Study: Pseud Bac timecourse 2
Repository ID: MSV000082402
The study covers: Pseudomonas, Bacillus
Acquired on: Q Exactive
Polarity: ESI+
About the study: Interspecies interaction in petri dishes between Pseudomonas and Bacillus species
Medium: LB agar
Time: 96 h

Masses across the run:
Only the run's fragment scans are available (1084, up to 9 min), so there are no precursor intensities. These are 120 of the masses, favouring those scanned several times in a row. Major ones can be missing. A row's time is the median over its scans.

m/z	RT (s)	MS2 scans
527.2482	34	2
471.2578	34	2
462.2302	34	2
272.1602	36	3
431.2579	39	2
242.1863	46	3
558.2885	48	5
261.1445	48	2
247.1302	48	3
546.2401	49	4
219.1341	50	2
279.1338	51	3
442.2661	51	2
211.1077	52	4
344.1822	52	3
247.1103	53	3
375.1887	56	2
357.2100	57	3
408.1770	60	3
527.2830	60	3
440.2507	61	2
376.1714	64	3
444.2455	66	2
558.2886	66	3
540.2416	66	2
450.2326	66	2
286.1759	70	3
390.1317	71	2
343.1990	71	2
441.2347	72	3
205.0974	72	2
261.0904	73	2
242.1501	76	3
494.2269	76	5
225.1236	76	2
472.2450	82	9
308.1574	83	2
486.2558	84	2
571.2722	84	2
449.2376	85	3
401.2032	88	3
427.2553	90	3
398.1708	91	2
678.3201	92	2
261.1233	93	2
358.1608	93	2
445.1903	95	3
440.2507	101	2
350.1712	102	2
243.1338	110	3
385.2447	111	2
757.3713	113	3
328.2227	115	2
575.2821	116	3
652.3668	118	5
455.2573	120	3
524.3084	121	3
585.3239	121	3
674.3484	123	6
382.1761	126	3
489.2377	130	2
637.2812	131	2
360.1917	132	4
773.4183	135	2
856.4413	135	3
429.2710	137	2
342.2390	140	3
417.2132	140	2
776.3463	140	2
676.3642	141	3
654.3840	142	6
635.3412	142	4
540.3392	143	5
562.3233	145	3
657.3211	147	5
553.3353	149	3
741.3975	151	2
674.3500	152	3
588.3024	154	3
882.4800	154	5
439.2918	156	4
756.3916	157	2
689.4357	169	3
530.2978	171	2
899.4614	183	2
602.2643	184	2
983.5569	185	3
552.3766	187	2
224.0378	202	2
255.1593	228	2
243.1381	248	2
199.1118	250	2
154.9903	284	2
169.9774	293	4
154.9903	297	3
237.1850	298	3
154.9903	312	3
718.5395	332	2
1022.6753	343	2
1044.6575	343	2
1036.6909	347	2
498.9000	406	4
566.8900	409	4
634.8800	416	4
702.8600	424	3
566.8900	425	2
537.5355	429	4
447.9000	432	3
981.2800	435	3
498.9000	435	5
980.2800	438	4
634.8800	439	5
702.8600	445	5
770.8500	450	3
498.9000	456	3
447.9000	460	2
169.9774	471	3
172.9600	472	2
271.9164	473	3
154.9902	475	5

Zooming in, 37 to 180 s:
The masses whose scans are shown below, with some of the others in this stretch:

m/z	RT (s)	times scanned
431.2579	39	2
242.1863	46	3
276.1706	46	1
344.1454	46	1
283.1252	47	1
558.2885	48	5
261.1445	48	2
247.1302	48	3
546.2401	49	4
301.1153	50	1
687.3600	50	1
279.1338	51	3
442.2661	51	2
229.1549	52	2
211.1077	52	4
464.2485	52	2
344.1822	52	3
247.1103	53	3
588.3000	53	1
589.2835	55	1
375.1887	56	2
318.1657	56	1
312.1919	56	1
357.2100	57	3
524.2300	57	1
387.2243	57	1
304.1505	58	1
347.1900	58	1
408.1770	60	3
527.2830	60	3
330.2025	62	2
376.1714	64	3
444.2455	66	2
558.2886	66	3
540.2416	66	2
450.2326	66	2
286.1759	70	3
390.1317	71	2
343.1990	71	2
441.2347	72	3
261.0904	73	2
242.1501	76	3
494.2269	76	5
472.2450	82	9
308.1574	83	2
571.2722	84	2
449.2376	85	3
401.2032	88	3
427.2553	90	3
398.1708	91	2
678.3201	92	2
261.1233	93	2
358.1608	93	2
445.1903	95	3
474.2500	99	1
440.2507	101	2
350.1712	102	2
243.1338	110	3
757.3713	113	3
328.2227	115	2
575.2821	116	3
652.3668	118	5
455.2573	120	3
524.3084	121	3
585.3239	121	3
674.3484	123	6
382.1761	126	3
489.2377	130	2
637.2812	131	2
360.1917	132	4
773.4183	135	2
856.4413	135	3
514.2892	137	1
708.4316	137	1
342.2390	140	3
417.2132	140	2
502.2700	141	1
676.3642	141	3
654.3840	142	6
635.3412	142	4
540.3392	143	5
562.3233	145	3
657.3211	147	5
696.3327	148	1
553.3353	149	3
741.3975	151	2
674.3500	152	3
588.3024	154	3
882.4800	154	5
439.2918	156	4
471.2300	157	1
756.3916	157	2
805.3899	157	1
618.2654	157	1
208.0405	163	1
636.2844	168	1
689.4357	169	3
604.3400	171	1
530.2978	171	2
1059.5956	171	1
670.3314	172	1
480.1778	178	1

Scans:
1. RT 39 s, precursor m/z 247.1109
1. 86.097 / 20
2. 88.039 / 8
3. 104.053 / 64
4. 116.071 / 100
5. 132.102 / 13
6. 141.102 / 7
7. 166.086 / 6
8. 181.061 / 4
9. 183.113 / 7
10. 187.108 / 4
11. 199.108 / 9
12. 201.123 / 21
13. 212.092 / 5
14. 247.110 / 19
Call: Likely Methionylproline, CSCCC(N)C(=O)N1CCCC1C(=O)O or a close isomer (C10H18N2O3S, [M+H]+). Likely class: Carboxylic acids and derivatives.
Peaks:
- 247.110 = C10H19N2O3S+ precursor
- 201.123 = C9H17N2O3+ (loss of CH2S)
- 199.108 = C9H15N2O3+ (loss of CH4S)
- 183.113 = C9H15N2O2+ (loss of CH4OS)
- 166.086 = C9H12NO2+
- 141.102 = C7H13N2O+ (loss of C3H6O2S)
- 132.102 = C6H14NO2+ (loss of C4H5NOS)
- 116.071 = C5H10NO2+ (loss of C5H9NOS)
- 104.053 = C4H10NS+ (loss of C6H9NO3)
- 88.039 = C3H6NO2+ (loss of C7H13NOS)
- 86.097 = C5H12N+ (loss of C5H7NO3S)

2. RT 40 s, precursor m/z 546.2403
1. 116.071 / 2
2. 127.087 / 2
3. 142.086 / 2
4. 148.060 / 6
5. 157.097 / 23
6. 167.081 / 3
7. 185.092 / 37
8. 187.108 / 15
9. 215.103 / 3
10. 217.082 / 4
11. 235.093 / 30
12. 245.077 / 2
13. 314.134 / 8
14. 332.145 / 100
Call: Ion C22H36N5O11+, likely [M+H]+ of C22H35N5O11; structure open. Likely class: Polypeptides.
Candidates for C22H35N5O11 [M+H]+, with the chance of each:
- 22% CC(C)C(NC(=O)C(N)CC(=O)O)C(=O)N1CCCC1C(=O)NC(CO)C(=O)NC(CCC(=O)O)C(=O)O (in silico)
- 78% something else
Peaks:
- 332.145 = C13H22N3O7+
- 314.134 = C13H20N3O6+
- 235.093 = C8H15N2O6+
- 217.082 = C8H13N2O5+
- 187.108 = C8H15N2O3+
- 185.092 = C8H13N2O3+
- 157.097 = C7H13N2O2+
- 148.060 = C5H10NO4+

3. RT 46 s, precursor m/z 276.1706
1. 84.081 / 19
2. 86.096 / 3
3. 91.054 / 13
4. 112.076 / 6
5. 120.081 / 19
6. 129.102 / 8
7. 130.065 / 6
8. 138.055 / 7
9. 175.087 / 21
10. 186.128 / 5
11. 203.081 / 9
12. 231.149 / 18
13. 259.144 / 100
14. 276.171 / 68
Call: Composition C15H22N3O2+; not identified further. Likely class: Carboxylic acids and derivatives.
Candidates for C15H21N3O2 [M+H]+, with the chance of each:
- 41% 3-(4-aminobutyl)-6-benzylpiperazine-2,5-dione, NCCCCC1NC(=O)C(Cc2ccccc2)NC1=O
- 59% something else
Peaks:
- 276.171 = C15H22N3O2+ precursor
- 259.144 = C15H19N2O2+ (loss of NH3)
- 231.149 = C14H19N2O+ (loss of CH3NO)
- 203.081 = C11H11N2O2+ (loss of C4H11N)
- 186.128 = C13H16N+ (loss of C2H6N2O2)
- 175.087 = C10H11N2O+ (loss of C5H11NO)
- 138.055 = C7H8NO2+ (loss of C8H14N2)
- 130.065 = C9H8N+ (loss of C6H14N2O2)
- 129.102 = C6H13N2O+ (loss of C9H9NO)
- 120.081 = C8H10N+ (loss of C7H12N2O2)
- 112.076 = C6H10NO+ (loss of C9H12N2O)
- 91.054 = C7H7+ (loss of C8H15N3O2)
- 84.081 = C5H10N+ (loss of C10H12N2O2)

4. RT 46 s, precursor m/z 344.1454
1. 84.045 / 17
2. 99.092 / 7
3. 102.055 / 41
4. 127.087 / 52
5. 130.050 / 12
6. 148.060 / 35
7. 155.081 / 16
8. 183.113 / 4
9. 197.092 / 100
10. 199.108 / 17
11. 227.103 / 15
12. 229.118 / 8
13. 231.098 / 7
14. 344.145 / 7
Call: Ion C14H22N3O7+, likely [M+H]+ of C14H21N3O7; structure open.
Peaks:
- 344.145 = C14H22N3O7+ precursor
- 231.098 = C9H15N2O5+ (loss of C5H7NO2)
- 229.118 = C10H17N2O4+ (loss of C4H5NO3)
- 227.103 = C10H15N2O4+ (loss of C4H7NO3)
- 199.108 = C9H15N2O3+ (loss of C5H7NO4)
- 197.092 = C9H13N2O3+ (loss of C5H9NO4)
- 183.113 = C9H15N2O2+ (loss of C5H7NO5)
- 155.081 = C7H11N2O2+ (loss of C7H11NO5)
- 148.060 = C5H10NO4+ (loss of C9H12N2O3)
- 130.050 = C5H8NO3+
- 127.087 = C6H11N2O+
- 102.055 = C4H8NO2+
- 99.092 = C5H11N2+
- 84.045 = C4H6NO+

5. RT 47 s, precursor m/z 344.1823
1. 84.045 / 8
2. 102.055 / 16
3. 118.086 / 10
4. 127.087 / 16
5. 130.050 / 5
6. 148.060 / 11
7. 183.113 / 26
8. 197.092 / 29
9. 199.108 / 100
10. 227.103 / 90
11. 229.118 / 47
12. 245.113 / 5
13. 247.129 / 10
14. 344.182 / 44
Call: Ion C15H26N3O6+, likely [M+H]+ of C15H25N3O6; structure open. Likely class: Carboxylic acids and derivatives.
Candidates for C15H25N3O6 [M+H]+, with the chance of each:
- 29% Pro-Glu-Val, CC(C)C(NC(=O)C(CCC(=O)O)NC(=O)C1CCCN1)C(=O)O
- 71% something else
Peaks:
- 344.182 = C15H26N3O6+ precursor
- 247.129 = C10H19N2O5+ (loss of C5H7NO)
- 245.113 = C10H17N2O5+ (loss of C5H9NO)
- 229.118 = C10H17N2O4+ (loss of C5H9NO2)
- 227.103 = C10H15N2O4+ (loss of C5H11NO2)
- 199.108 = C9H15N2O3+ (loss of C6H11NO3)
- 197.092 = C9H13N2O3+ (loss of C6H13NO3)
- 183.113 = C9H15N2O2+ (loss of C6H11NO4)
- 148.060 = C5H10NO4+ (loss of C10H16N2O2)
- 130.050 = C5H8NO3+
- 127.087 = C6H11N2O+
- 118.086 = C5H12NO2+
- 102.055 = C4H8NO2+
- 84.045 = C4H6NO+

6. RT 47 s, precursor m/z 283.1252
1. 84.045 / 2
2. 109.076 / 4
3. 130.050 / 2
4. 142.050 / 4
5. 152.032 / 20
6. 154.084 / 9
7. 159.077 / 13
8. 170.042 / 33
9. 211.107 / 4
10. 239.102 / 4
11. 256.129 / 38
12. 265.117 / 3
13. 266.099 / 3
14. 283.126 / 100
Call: Best ion formula, uncertain: C11H20N2NaO5+.
Peaks:
- 283.126 = C11H20N2NaO5+ precursor
- 266.099 = C11H17NNaO5+ (loss of NH3)
- 265.117 = C11H18N2NaO4+ (loss of H2O)
- 211.107 = C10H15N2O3+
- 170.042 = C5H9NNaO4+ (loss of C6H11NO)
- 159.077 = C6H11N2O3+ (loss of C5H9NaO2)
- 154.084 = C6H13NNaO2+ (loss of C5H7NO3)
- 152.032 = C5H7NNaO3+ (loss of C6H13NO2)
- 142.050 = C6H8NO3+ (loss of C5H12NNaO2)
- 130.050 = C5H8NO3+ (loss of C6H12NNaO2)
- 109.076 = C6H9N2+ (loss of C5H11NaO5)
- 84.045 = C4H6NO+ (loss of C7H14NNaO4)

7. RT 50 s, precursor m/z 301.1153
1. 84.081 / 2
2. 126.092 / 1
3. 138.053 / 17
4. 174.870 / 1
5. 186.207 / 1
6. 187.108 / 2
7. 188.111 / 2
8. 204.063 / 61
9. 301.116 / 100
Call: Ion C14H18N2NaO4+, likely [M+Na]+ of C14H18N2O4; structure open. Likely class: Carboxylic acids and derivatives.
Candidates for C14H18N2O4 [M+Na]+, with the chance of each:
- 11% tyrosyl-proline, NC(Cc1ccc(O)cc1)C(=O)N1CCCC1C(=O)O
- 8% prolyltyrosine, O=C(O)C(Cc1ccc(O)cc1)NC(=O)C1CCCN1
- 81% something else
Peaks:
- 301.116 = C14H18N2NaO4+ precursor
- 204.063 = C9H11NNaO3+ (loss of C5H7NO)
- 138.053 = C5H9NNaO2+ (loss of C9H9NO2)

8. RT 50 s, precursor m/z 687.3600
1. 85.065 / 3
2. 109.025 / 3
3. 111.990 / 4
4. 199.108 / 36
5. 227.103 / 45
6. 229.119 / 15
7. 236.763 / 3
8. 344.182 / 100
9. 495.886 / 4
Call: Best ion formula, uncertain: C30H51N6O12+.
Peaks:
- 344.182 = C15H26N3O6+
- 199.108 = C9H15N2O3+

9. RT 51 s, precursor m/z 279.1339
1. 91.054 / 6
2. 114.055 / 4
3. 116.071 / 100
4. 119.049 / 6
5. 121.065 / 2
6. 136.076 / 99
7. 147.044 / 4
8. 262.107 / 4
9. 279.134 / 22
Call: Comes out with scan 7, and the two masses fit one molecule, C14H18N2O4, as [M+Na]+ there and [M+H]+ here. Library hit: tyrosyl-proline; C14H18N2O4; [M+H]+; c1(CC(N)C(=O)N2CCCC2C(=O)O)ccc(O)cc1. Compound class: Organic acids and derivatives > Carboxylic acids and derivatives.
Peaks:
- 279.134 = C14H19N2O4+ precursor
- 262.107 = C14H16NO4+ (loss of NH3)
- 147.044 = C9H7O2+ (loss of C5H12N2O2)
- 136.076 = C8H10NO+ tyrosine immonium
- 121.065 = C8H9O+ (loss of C6H10N2O3)
- 119.049 = C8H7O+ (loss of C6H12N2O3)
- 116.071 = C5H10NO2+ (*N1CCCC1C(=O)O)
- 114.055 = C5H8NO2+ (*N1CCCC1C(=O)O)
- 91.054 = C7H7+ benzyl/tropylium

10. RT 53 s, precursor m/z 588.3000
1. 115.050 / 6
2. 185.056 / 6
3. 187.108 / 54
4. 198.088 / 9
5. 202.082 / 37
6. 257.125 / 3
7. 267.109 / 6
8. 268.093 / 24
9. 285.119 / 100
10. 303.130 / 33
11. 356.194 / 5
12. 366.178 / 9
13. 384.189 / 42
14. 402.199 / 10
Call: Ion C24H42N7O10+, likely [M+H]+ of C24H41N7O10; structure open. Likely class: Carboxylic acids and derivatives.
Peaks:
- 402.199 = C16H28N5O7+ (loss of C8H14N2O3)
- 366.178 = C16H24N5O5+
- 356.194 = C15H26N5O5+
- 303.130 = C11H19N4O6+
- 267.109 = C11H15N4O4+
- 202.082 = C7H12N3O4+
- 198.088 = C8H12N3O3+
- 187.108 = C8H15N2O3+
- 115.050 = C4H7N2O2+

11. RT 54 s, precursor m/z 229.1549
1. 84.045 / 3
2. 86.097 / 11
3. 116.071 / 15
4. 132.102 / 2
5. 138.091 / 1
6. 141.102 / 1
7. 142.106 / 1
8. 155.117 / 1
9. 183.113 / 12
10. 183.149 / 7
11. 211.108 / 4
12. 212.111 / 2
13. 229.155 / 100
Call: Ion C11H21N2O3+, likely [M+H]+ of C11H20N2O3; structure open. Likely class: Carboxylic acids and derivatives.
Peaks:
- 229.155 = C11H21N2O3+ precursor
- 183.149 = C10H19N2O+ (loss of CH2O2)
- 183.113 = C9H15N2O2+ (loss of C2H6O)
- 155.117 = C8H15N2O+ (loss of C3H6O2)
- 138.091 = C8H12NO+ (loss of C3H9NO2)
- 132.102 = C6H14NO2+ (loss of C5H7NO)
- 116.071 = C5H10NO2+ (loss of C6H11NO)
- 86.097 = C5H12N+ (loss of C6H9NO3)
- 84.045 = C4H6NO+ (loss of C7H15NO2)

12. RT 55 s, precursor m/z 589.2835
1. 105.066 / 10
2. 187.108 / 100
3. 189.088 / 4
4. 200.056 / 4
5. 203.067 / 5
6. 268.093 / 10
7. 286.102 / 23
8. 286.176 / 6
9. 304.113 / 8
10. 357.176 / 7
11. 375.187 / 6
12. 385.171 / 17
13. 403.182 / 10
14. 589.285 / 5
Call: Ion C24H41N6O11+, likely [M+H]+ of C24H40N6O11; structure open. Likely class: Carboxylic acids and derivatives.
Candidates for C24H40N6O11 [M+H]+, with the chance of each:
- 11% CC(NC(=O)C1CCCN1C(=O)C(NC(=O)C(NC(=O)C(CC(=O)O)NC(=O)C(N)CO)C(C)O)C(C)C)C(=O)O (in silico)
- 89% something else
Peaks:
- 589.285 = C24H41N6O11+ precursor
- 403.182 = C16H27N4O8+ (loss of C8H14N2O3)
- 286.176 = C13H24N3O4+
- 268.093 = C11H14N3O5+
- 187.108 = C8H15N2O3+
- 105.066 = C3H9N2O2+

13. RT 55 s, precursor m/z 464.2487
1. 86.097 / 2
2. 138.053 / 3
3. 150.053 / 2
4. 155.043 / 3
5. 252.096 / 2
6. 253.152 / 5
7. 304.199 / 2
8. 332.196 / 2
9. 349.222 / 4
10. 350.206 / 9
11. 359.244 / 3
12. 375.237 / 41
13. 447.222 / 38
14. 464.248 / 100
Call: Ion C20H35N5NaO6+, likely [M+Na]+ of C20H35N5O6; structure open.
Candidates for C20H35N5O6 [M+Na]+, with the chance of each:
- 13% CC(C)CC(N)C(=O)NC(C(=O)N1CCCC1C(=O)NC(CC(N)=O)C(=O)O)C(C)C (in silico)
- 3% CCC(C)C(N)C(=O)NC(C(=O)N1CCCC1C(=O)NC(CC(N)=O)C(=O)O)C(C)C (in silico)
- 84% something else
Peaks:
- 464.248 = C20H35N5NaO6+ precursor
- 447.222 = C20H32N4NaO6+ (loss of NH3)
- 375.237 = C18H32N4NaO3+ (loss of C2H3NO3)
- 350.206 = C16H29N3NaO4+ (loss of C4H6N2O2)
- 252.096 = C9H15N3NaO4+
- 155.043 = C4H8N2NaO3+
- 138.053 = C5H9NNaO2+
- 86.097 = C5H12N+

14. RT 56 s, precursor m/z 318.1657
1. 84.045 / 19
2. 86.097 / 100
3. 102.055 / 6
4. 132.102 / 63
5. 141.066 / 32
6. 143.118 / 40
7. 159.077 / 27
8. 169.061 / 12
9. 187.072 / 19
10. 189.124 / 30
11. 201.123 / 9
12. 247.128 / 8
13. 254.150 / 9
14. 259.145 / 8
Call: Ion C13H24N3O6+, likely [M+H]+ of C13H23N3O6; structure open.
Peaks:
- 254.150 = C12H20N3O3+ (loss of CH2O2 + H2O)
- 247.128 = C10H19N2O5+ (loss of C3H5NO)
- 201.123 = C9H17N2O3+ (loss of C4H7NO3)
- 189.124 = C8H17N2O3+ (loss of C5H7NO3)
- 187.072 = C7H11N2O4+ (loss of C6H13NO2)
- 169.061 = C7H9N2O3+ (loss of C6H15NO3)
- 159.077 = C6H11N2O3+ (loss of C7H13NO3)
- 143.118 = C7H15N2O+ (loss of C6H9NO5)
- 141.066 = C6H9N2O2+ (loss of C7H15NO4)
- 132.102 = C6H14NO2+ (loss of C7H10N2O4)
- 102.055 = C4H8NO2+
- 86.097 = C5H12N+
- 84.045 = C4H6NO+

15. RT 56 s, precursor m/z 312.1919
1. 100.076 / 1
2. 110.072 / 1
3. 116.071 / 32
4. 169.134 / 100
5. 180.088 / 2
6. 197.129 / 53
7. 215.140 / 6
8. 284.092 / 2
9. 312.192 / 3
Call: Ion C15H26N3O4+, likely [M+H]+ of C15H25N3O4; structure open. Likely class: Carboxylic acids and derivatives.
Candidates for C15H25N3O4 [M+H]+, with the chance of each:
- 48% Pro-Val-Pro, CC(C)C(NC(=O)C1CCCN1)C(=O)N1CCCC1C(=O)O
- 11% Val-pro-pro, CC(C)C(N)C(=O)N1CCCC1C(=O)N1CCCC1C(=O)O
- 41% something else
Peaks:
- 312.192 = C15H26N3O4+ precursor
- 215.140 = C10H19N2O3+ (loss of C5H7NO)
- 197.129 = C10H17N2O2+ (loss of C5H9NO2)
- 169.134 = C9H17N2O+ (loss of C6H9NO3)
- 116.071 = C5H10NO2+ (loss of C10H16N2O2)

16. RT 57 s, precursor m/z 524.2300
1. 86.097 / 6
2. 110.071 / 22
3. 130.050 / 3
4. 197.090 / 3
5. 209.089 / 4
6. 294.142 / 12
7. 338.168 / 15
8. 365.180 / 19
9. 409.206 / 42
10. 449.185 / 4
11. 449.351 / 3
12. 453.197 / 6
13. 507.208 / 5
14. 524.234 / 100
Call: By mass alone: 130.050 C5H8NO3+, 110.071 C5H8N3+, 86.097 C5H12N+. No formula scored well. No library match.

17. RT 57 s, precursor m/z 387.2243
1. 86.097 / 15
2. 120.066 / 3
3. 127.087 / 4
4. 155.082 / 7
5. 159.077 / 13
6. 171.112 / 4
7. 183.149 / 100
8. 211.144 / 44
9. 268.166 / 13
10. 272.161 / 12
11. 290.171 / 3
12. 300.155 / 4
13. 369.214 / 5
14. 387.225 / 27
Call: Ion C17H31N4O6+, likely [M+H]+ of C17H30N4O6; structure open. Likely class: Polypeptides.
Candidates for C17H30N4O6 [M+H]+, with the chance of each:
- 13% CC(C)CC(NC(=O)C1CCCN1)C(=O)NCC(=O)NC(C(=O)O)C(C)O (in silico)
- 7% CCC(C)C(NC(=O)C1CCCN1)C(=O)NCC(=O)NC(C(=O)O)C(C)O (in silico)
- 80% something else
Peaks:
- 387.225 = C17H31N4O6+ precursor
- 369.214 = C17H29N4O5+ (loss of H2O)
- 272.161 = C12H22N3O4+ (loss of C5H9NO2)
- 268.166 = C13H22N3O3+ (loss of C4H9NO3)
- 211.144 = C11H19N2O2+ (loss of C6H12N2O4)
- 183.149 = C10H19N2O+
- 171.112 = C8H15N2O2+
- 159.077 = C6H11N2O3+
- 155.082 = C7H11N2O2+
- 86.097 = C5H12N+

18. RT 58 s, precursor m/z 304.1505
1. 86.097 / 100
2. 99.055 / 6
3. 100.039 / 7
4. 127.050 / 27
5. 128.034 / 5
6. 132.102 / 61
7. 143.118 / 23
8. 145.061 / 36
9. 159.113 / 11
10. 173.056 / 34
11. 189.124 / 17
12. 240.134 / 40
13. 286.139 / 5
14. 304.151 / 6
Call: Ion C12H22N3O6+, likely [M+H]+ of C12H21N3O6; structure open. Likely class: Polypeptides.
Candidates for C12H21N3O6 [M+H]+, with the chance of each:
- 17% Asp-Gly-Leu, CC(C)CC(NC(=O)CNC(=O)C(N)CC(=O)O)C(=O)O
- 9% Asp-Gly-Ile, CCC(C)C(NC(=O)CNC(=O)C(N)CC(=O)O)C(=O)O
- 74% something else
Peaks:
- 304.151 = C12H22N3O6+ precursor
- 286.139 = C12H20N3O5+ (loss of H2O)
- 240.134 = C11H18N3O3+ (loss of CH2O2 + H2O)
- 189.124 = C8H17N2O3+ (loss of C4H5NO3)
- 173.056 = C6H9N2O4+ (loss of C6H13NO2)
- 159.113 = C7H15N2O2+ (loss of C5H7NO4)
- 145.061 = C5H9N2O3+ (loss of C7H13NO3)
- 143.118 = C7H15N2O+ (loss of C5H7NO5)
- 132.102 = C6H14NO2+ (loss of C6H8N2O4)
- 128.034 = C5H6NO3+ (loss of C7H16N2O3)
- 127.050 = C5H7N2O2+ (loss of C7H15NO4)
- 100.039 = C4H6NO2+
- 99.055 = C4H7N2O+
- 86.097 = C5H12N+

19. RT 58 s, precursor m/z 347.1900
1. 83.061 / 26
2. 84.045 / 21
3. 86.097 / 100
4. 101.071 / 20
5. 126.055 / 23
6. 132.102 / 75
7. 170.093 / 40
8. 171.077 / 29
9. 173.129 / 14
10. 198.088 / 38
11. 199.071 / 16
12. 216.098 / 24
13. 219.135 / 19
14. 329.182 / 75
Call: By mass alone: 132.102 C6H14NO2+, 126.055 C6H8NO2+, 101.071 C4H9N2O+, 86.097 C5H12N+, 84.045 C4H6NO+, 83.061 C4H7N2+. No formula scored well. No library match.

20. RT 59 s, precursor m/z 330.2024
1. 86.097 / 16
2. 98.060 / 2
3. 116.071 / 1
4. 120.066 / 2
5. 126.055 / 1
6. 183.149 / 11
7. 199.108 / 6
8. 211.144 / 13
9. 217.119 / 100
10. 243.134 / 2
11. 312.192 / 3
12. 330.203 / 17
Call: Composition C15H28N3O5+; not identified further. Likely class: Carboxylic acids and derivatives. Possibly formed in the source.
Peaks:
- 330.203 = C15H28N3O5+ precursor
- 217.119 = C9H17N2O4+ (loss of C6H11NO)
- 211.144 = C11H19N2O2+ (loss of C4H9NO3)
- 199.108 = C9H15N2O3+ (loss of C6H13NO2)
- 183.149 = C10H19N2O+ (loss of C5H9NO4)
- 86.097 = C5H12N+

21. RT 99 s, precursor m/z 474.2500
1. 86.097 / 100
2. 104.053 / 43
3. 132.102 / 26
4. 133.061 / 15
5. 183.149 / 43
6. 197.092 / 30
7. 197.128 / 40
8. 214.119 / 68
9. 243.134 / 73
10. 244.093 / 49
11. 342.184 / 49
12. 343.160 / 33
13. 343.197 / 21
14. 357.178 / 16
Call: By mass alone: 132.102 C6H14NO2+, 86.097 C5H12N+. No formula scored well. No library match.

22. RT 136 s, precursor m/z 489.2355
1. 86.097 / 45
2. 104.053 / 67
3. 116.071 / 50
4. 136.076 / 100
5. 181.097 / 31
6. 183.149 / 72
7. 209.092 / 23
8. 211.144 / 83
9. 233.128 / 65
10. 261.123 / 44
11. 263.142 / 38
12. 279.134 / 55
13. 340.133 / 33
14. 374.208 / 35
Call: Best ion formula, uncertain: C21H37N4O7S+. A better scan would help confirm this.
Peaks:
- 374.208 = C20H28N3O4+
- 340.133 = C15H22N3O4S+ (loss of C6H15NO3)
- 279.134 = C14H19N2O4+
- 261.123 = C14H17N2O3+
- 233.128 = C13H17N2O2+
- 211.144 = C11H19N2O2+
- 209.092 = C10H13N2O3+
- 183.149 = C10H19N2O+
- 181.097 = C9H13N2O2+
- 136.076 = C8H10NO+
- 116.071 = C5H10NO2+
- 104.053 = C4H10NS+
- 86.097 = C5H12N+

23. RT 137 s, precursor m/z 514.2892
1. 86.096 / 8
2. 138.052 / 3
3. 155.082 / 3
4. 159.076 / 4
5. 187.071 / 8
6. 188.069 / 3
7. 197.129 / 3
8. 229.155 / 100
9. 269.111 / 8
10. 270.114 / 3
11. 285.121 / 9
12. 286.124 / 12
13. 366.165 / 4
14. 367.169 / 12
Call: Best ion formula, uncertain: C23H40N5O8+. This ion alone may not settle the call.
Peaks:
- 286.124 = C8H20N3O8+
- 229.155 = C11H21N2O3+
- 187.071 = C7H11N2O4+
- 86.096 = C5H12N+

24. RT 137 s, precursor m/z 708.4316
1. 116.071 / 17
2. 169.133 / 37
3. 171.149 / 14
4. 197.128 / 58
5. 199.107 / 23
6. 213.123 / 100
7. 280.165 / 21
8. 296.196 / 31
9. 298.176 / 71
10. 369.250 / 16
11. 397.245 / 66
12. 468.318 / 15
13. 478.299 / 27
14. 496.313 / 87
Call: Likely CC(C)C(NC(=O)C(NC(=O)C1CCCN1C(=O)C(N)C(C)O)C(C)C)C(=O)NC(C(=O)N1CCCC1C(=O)N1CCCC1C(=O)O)C(C)C or a close isomer (C34H57N7O9, [M+H]+). Likely class: Polypeptides.
Peaks:
- 496.313 = C24H42N5O6+
- 298.176 = C14H24N3O4+
- 296.196 = C15H26N3O3+
- 280.165 = C14H22N3O3+
- 213.123 = C10H17N2O3+
- 199.107 = C9H15N2O3+
- 197.128 = C10H17N2O2+
- 171.149 = C9H19N2O+
- 169.133 = C9H17N2O+
- 116.071 = C5H10NO2+

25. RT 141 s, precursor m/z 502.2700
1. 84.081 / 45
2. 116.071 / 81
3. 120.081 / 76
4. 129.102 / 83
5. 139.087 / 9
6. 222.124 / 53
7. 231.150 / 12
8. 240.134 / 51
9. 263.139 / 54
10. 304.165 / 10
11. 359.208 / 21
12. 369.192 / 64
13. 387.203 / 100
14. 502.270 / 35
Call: By mass alone: 139.087 C7H11N2O+, 129.102 C6H13N2O+, 120.081 C8H10N+, 116.071 C5H10NO2+, 84.081 C5H10N+. Tentative formulas, best first: C22H40N5O6S+ 0.10. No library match.

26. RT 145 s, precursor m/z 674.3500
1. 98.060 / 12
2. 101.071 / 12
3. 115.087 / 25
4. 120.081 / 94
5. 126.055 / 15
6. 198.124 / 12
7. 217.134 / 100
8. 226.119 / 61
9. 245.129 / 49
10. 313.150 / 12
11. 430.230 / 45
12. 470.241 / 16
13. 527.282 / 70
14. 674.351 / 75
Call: Likely CC(C)C(NC(=O)C(CO)NC(=O)C(CCC(N)=O)NC(=O)C1CCCN1C(=O)C1CCCN1C(=O)C(N)Cc1ccccc1)C(=O)O or a close isomer (C32H47N7O9, [M+H]+). Likely class: Polypeptides.
Peaks:
- 674.351 = C32H48N7O9+ precursor
- 527.282 = C23H39N6O8+ (loss of C9H9NO)
- 470.241 = C24H32N5O5+
- 430.230 = C18H32N5O7+
- 245.129 = C14H17N2O2+
- 226.119 = C10H16N3O3+
- 217.134 = C13H17N2O+
- 198.124 = C9H16N3O2+
- 126.055 = C6H8NO2+
- 120.081 = C8H10N+
- 115.087 = C5H11N2O+
- 101.071 = C4H9N2O+
- 98.060 = C5H8NO+

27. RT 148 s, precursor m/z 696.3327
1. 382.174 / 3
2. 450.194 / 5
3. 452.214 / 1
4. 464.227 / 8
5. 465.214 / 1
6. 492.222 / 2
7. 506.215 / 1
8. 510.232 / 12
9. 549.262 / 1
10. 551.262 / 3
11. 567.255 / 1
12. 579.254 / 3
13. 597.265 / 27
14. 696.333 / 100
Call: Comes out with scan 26, and together they fit one molecule, C32H47N7O9, as [M+H]+ there and [M+Na]+ here. [M+Na]+ of C32H47N7O9; a weak lead is CC(C)C(NC(=O)C(CO)NC(=O)C(CCC(N)=O)NC(=O)C1CCCN1C(=O)C1CCCN1C(=O)C(N)Cc1ccccc1)C(=O)O or something close to it.

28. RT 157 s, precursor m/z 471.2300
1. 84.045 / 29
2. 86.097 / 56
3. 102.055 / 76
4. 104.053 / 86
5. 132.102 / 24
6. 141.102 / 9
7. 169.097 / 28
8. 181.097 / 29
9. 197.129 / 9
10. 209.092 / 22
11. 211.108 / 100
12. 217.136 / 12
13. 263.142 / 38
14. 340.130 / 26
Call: By mass alone: 132.102 C6H14NO2+, 102.055 C4H8NO2+, 86.097 C5H12N+, 84.045 C4H6NO+. Tentative formulas, best first: C26H35N2O4S+ 0.23. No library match.

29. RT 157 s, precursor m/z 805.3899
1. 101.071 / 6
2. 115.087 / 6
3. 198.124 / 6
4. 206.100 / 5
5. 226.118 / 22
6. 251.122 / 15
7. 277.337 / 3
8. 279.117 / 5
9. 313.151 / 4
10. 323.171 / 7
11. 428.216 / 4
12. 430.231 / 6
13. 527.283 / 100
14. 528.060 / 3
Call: Ion C37H57N8O10S+, likely [M+H]+ of C37H56N8O10S; structure open.
Candidates for C37H56N8O10S [M+H]+, with the chance of each:
- 19% CSCCC(N)C(=O)NC(Cc1ccccc1)C(=O)N1CCCC1C(=O)N1CCCC1C(=O)NC(CCC(N)=O)C(=O)NC(CO)C(=O)NC(C(=O)O)C(C)C (in silico)
- 81% something else
Peaks:
- 226.118 = C10H16N3O3+
- 198.124 = C9H16N3O2+
- 115.087 = C5H11N2O+
- 101.071 = C4H9N2O+

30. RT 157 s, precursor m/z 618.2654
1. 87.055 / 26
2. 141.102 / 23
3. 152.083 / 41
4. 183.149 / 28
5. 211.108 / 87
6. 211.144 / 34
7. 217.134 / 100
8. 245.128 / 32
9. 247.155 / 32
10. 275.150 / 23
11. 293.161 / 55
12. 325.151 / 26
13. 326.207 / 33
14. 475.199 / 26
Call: Best ion formula, uncertain: C29H42KN5NaO6+. This ion alone may not settle the call.
Peaks:
- 326.207 = C16H28N3O4+
- 293.161 = C14H21N4O3+
- 245.128 = C14H17N2O2+
- 217.134 = C13H17N2O+
- 211.144 = C11H19N2O2+
- 211.108 = C10H15N2O3+
- 183.149 = C10H19N2O+
- 152.083 = C7H10N3O+
- 141.102 = C7H13N2O+
- 87.055 = C3H7N2O+

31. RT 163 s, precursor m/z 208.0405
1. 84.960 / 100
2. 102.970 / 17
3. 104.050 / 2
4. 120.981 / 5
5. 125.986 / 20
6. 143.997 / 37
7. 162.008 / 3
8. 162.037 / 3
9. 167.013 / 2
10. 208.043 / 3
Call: Reads as calcium adduct ion (CaC7H10N3O2+).

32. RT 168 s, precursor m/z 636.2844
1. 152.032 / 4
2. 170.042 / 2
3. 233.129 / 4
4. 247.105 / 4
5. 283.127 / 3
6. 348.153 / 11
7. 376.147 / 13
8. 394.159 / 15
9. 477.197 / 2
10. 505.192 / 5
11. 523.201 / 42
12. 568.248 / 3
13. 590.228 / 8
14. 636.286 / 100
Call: Ion C27H43N5NaO11+, likely [M+Na]+ of C27H43N5O11; structure open. Likely class: Polypeptides. This ion alone may not settle the call.
Peaks:
- 636.286 = C27H43N5NaO11+ precursor
- 505.192 = C21H30N4NaO9+ (loss of C6H13NO2)
- 283.127 = C11H20N2NaO5+
- 233.129 = C13H17N2O2+
- 170.042 = C5H9NNaO4+
- 152.032 = C5H7NNaO3+

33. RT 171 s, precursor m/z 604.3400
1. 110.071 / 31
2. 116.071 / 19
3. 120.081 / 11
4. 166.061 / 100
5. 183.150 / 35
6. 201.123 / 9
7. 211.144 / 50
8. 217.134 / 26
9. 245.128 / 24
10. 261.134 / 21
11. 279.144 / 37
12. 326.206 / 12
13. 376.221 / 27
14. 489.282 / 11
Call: By mass alone: 120.081 C8H10N+, 116.071 C5H10NO2+, 110.071 C5H8N3+. No formula scored well. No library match.

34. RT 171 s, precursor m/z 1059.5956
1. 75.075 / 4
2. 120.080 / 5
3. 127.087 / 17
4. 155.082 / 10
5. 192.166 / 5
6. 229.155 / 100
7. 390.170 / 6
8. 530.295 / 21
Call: By mass alone: 155.082 C7H11N2O2+, 127.087 C6H11N2O+. No formula scored well. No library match.

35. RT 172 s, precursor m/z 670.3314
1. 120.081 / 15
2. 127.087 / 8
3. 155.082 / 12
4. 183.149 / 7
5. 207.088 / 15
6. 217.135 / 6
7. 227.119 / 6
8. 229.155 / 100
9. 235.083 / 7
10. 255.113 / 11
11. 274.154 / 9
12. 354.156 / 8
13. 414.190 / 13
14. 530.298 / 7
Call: By mass alone: 155.082 C7H11N2O2+, 127.087 C6H11N2O+, 120.081 C8H10N+. No formula scored well. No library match.

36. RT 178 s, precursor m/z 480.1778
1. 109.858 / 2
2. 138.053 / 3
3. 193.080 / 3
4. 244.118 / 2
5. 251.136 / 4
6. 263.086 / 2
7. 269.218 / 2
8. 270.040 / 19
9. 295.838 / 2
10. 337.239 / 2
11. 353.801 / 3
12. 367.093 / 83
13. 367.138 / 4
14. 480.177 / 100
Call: Tentative formulas, best first: C20H31N3NaO7S+ 0.15. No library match.

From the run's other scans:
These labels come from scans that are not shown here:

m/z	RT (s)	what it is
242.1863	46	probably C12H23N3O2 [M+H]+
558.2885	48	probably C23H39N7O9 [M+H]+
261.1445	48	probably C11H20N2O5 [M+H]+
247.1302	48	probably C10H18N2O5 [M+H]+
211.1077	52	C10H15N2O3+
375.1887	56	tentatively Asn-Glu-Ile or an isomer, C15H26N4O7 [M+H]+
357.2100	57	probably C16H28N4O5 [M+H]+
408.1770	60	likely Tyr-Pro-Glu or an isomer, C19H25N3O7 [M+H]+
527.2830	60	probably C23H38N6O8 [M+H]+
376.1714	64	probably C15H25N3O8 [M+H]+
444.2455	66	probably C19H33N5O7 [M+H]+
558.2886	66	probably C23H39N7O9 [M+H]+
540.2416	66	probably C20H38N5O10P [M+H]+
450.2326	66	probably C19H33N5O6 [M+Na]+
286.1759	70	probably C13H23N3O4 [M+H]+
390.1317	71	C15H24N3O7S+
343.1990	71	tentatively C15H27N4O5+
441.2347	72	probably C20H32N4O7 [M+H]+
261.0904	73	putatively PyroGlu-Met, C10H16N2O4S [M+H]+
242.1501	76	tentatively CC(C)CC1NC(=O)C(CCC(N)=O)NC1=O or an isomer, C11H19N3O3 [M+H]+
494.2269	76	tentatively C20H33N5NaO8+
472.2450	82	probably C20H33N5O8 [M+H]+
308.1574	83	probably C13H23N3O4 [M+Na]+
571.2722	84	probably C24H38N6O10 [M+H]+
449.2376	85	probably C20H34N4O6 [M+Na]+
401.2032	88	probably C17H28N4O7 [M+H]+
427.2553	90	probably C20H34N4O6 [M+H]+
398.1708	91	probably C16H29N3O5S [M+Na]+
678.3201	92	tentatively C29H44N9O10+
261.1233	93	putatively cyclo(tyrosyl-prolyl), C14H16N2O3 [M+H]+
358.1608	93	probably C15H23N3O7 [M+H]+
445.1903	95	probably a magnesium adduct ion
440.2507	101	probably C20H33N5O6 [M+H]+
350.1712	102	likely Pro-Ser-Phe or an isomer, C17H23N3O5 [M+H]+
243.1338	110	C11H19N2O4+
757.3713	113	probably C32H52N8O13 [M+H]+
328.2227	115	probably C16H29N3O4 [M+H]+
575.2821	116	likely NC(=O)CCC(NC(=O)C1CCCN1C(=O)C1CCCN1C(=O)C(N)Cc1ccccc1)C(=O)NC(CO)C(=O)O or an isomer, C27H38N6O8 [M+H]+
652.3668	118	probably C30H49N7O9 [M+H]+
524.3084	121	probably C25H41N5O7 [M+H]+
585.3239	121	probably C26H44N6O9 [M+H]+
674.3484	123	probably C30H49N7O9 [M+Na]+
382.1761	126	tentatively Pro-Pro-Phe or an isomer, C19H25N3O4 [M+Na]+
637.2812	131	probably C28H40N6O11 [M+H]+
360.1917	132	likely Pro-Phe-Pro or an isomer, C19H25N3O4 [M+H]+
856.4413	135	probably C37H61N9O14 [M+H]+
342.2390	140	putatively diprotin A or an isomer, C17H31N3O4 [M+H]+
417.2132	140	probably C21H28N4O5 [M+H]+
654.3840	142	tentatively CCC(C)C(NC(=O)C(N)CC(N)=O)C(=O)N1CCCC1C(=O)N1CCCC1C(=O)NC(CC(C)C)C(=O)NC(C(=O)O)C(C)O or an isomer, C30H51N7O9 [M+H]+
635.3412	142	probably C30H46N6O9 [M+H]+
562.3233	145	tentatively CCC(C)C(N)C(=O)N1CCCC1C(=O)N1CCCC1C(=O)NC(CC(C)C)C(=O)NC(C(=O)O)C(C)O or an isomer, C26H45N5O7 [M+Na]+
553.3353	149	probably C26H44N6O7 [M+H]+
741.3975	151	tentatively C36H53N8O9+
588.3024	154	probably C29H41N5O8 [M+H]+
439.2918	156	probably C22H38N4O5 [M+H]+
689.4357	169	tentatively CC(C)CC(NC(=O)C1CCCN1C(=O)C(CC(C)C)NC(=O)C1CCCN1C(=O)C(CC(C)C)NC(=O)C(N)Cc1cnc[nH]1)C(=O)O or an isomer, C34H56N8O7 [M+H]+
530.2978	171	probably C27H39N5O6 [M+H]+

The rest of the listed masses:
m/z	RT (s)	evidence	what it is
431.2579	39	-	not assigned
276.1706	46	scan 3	C15H22N3O2+
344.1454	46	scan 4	probably C14H21N3O7 [M+H]+
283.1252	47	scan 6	tentatively C11H20N2NaO5+
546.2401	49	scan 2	probably C22H35N5O11 [M+H]+
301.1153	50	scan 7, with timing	probably [M+Na]+ of the molecule that gives 279.1338 (putatively tyrosyl-proline)
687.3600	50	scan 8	tentatively C30H51N6O12+
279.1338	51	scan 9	putatively tyrosyl-proline, C14H18N2O4 [M+H]+
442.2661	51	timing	probably [M+H]+ of the molecule that gives 464.2485 (C20H35N5O6)
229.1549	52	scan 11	probably C11H20N2O3 [M+H]+
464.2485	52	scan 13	probably C20H35N5O6 [M+Na]+
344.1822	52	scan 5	probably C15H25N3O6 [M+H]+
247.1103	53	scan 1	likely Methionylproline or an isomer, C10H18N2O3S [M+H]+
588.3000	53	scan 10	probably C24H41N7O10 [M+H]+
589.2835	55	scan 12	probably C24H40N6O11 [M+H]+
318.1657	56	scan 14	probably C13H23N3O6 [M+H]+
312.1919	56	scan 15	probably C15H25N3O4 [M+H]+
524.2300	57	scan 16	not assigned
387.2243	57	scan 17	probably C17H30N4O6 [M+H]+
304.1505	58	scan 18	probably C12H21N3O6 [M+H]+
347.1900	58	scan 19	not assigned
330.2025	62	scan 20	C15H28N3O5+
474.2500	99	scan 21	not assigned
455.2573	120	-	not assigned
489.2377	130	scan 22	tentatively C21H37N4O7S+
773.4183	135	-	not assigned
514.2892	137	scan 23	tentatively C23H40N5O8+
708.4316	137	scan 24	likely CC(C)C(NC(=O)C(NC(=O)C1CCCN1C(=O)C(N)C(C)O)C(C)C)C(=O)NC(C(=O)N1CCCC1C(=O)N1CCCC1C(=O)O)C(C)C or an isomer, C34H57N7O9 [M+H]+
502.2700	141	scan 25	not assigned
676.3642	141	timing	probably [M+Na]+ of the molecule that gives 654.3840 (C30H51N7O9)
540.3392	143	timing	probably [M+H]+ of the molecule that gives 562.3233 (C26H45N5O7)
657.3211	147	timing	probably [M+Na]+ of the molecule that gives 635.3412 (C30H46N6O9)
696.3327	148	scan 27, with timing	probably [M+Na]+ of the molecule that gives 674.3500 (C32H47N7O9)
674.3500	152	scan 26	likely CC(C)C(NC(=O)C(CO)NC(=O)C(CCC(N)=O)NC(=O)C1CCCN1C(=O)C1CCCN1C(=O)C(N)Cc1ccccc1)C(=O)O or an isomer, C32H47N7O9 [M+H]+
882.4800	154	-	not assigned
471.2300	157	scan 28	not assigned
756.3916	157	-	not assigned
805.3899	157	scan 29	probably C37H56N8O10S [M+H]+
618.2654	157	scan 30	tentatively C29H42KN5NaO6+
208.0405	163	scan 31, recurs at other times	probably a calcium adduct ion (perhaps background, or a peak's tail)
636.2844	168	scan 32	probably C27H43N5O11 [M+Na]+
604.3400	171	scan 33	not assigned
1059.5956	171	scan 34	not assigned
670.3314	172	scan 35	not assigned
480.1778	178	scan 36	not assigned

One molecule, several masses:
- At 51 s, 2 masses probably come from one molecule, putatively tyrosyl-proline (C14H18N2O4): 279.1338 [M+H]+ and 301.1153 [M+Na]+.
- At 52 s, 2 masses probably come from one molecule, C20H35N5O6: 464.2485 [M+Na]+ and 442.2661 [M+H]+.
- At 142 s, 2 masses probably come from one molecule, tentatively CCC(C)C(NC(=O)C(N)CC(N)=O)C(=O)N1CCCC1C(=O)N1CCCC1C(=O)NC(CC(C)C)C(=O)NC(C(=O)O)C(C)O or an isomer (C30H51N7O9): 654.3840 [M+H]+ and 676.3642 [M+Na]+.
- At 142 s, 2 masses probably come from one molecule, C30H46N6O9: 635.3412 [M+H]+ and 657.3211 [M+Na]+.
- At 145 s, 2 masses probably come from one molecule, tentatively CCC(C)C(N)C(=O)N1CCCC1C(=O)N1CCCC1C(=O)NC(CC(C)C)C(=O)NC(C(=O)O)C(C)O or an isomer (C26H45N5O7): 562.3233 [M+Na]+ and 540.3392 [M+H]+.
- At 152 s, 2 masses probably come from one molecule, likely CC(C)C(NC(=O)C(CO)NC(=O)C(CCC(N)=O)NC(=O)C1CCCN1C(=O)C1CCCN1C(=O)C(N)Cc1ccccc1)C(=O)O or an isomer (C32H47N7O9): 674.3500 [M+H]+ and 696.3327 [M+Na]+.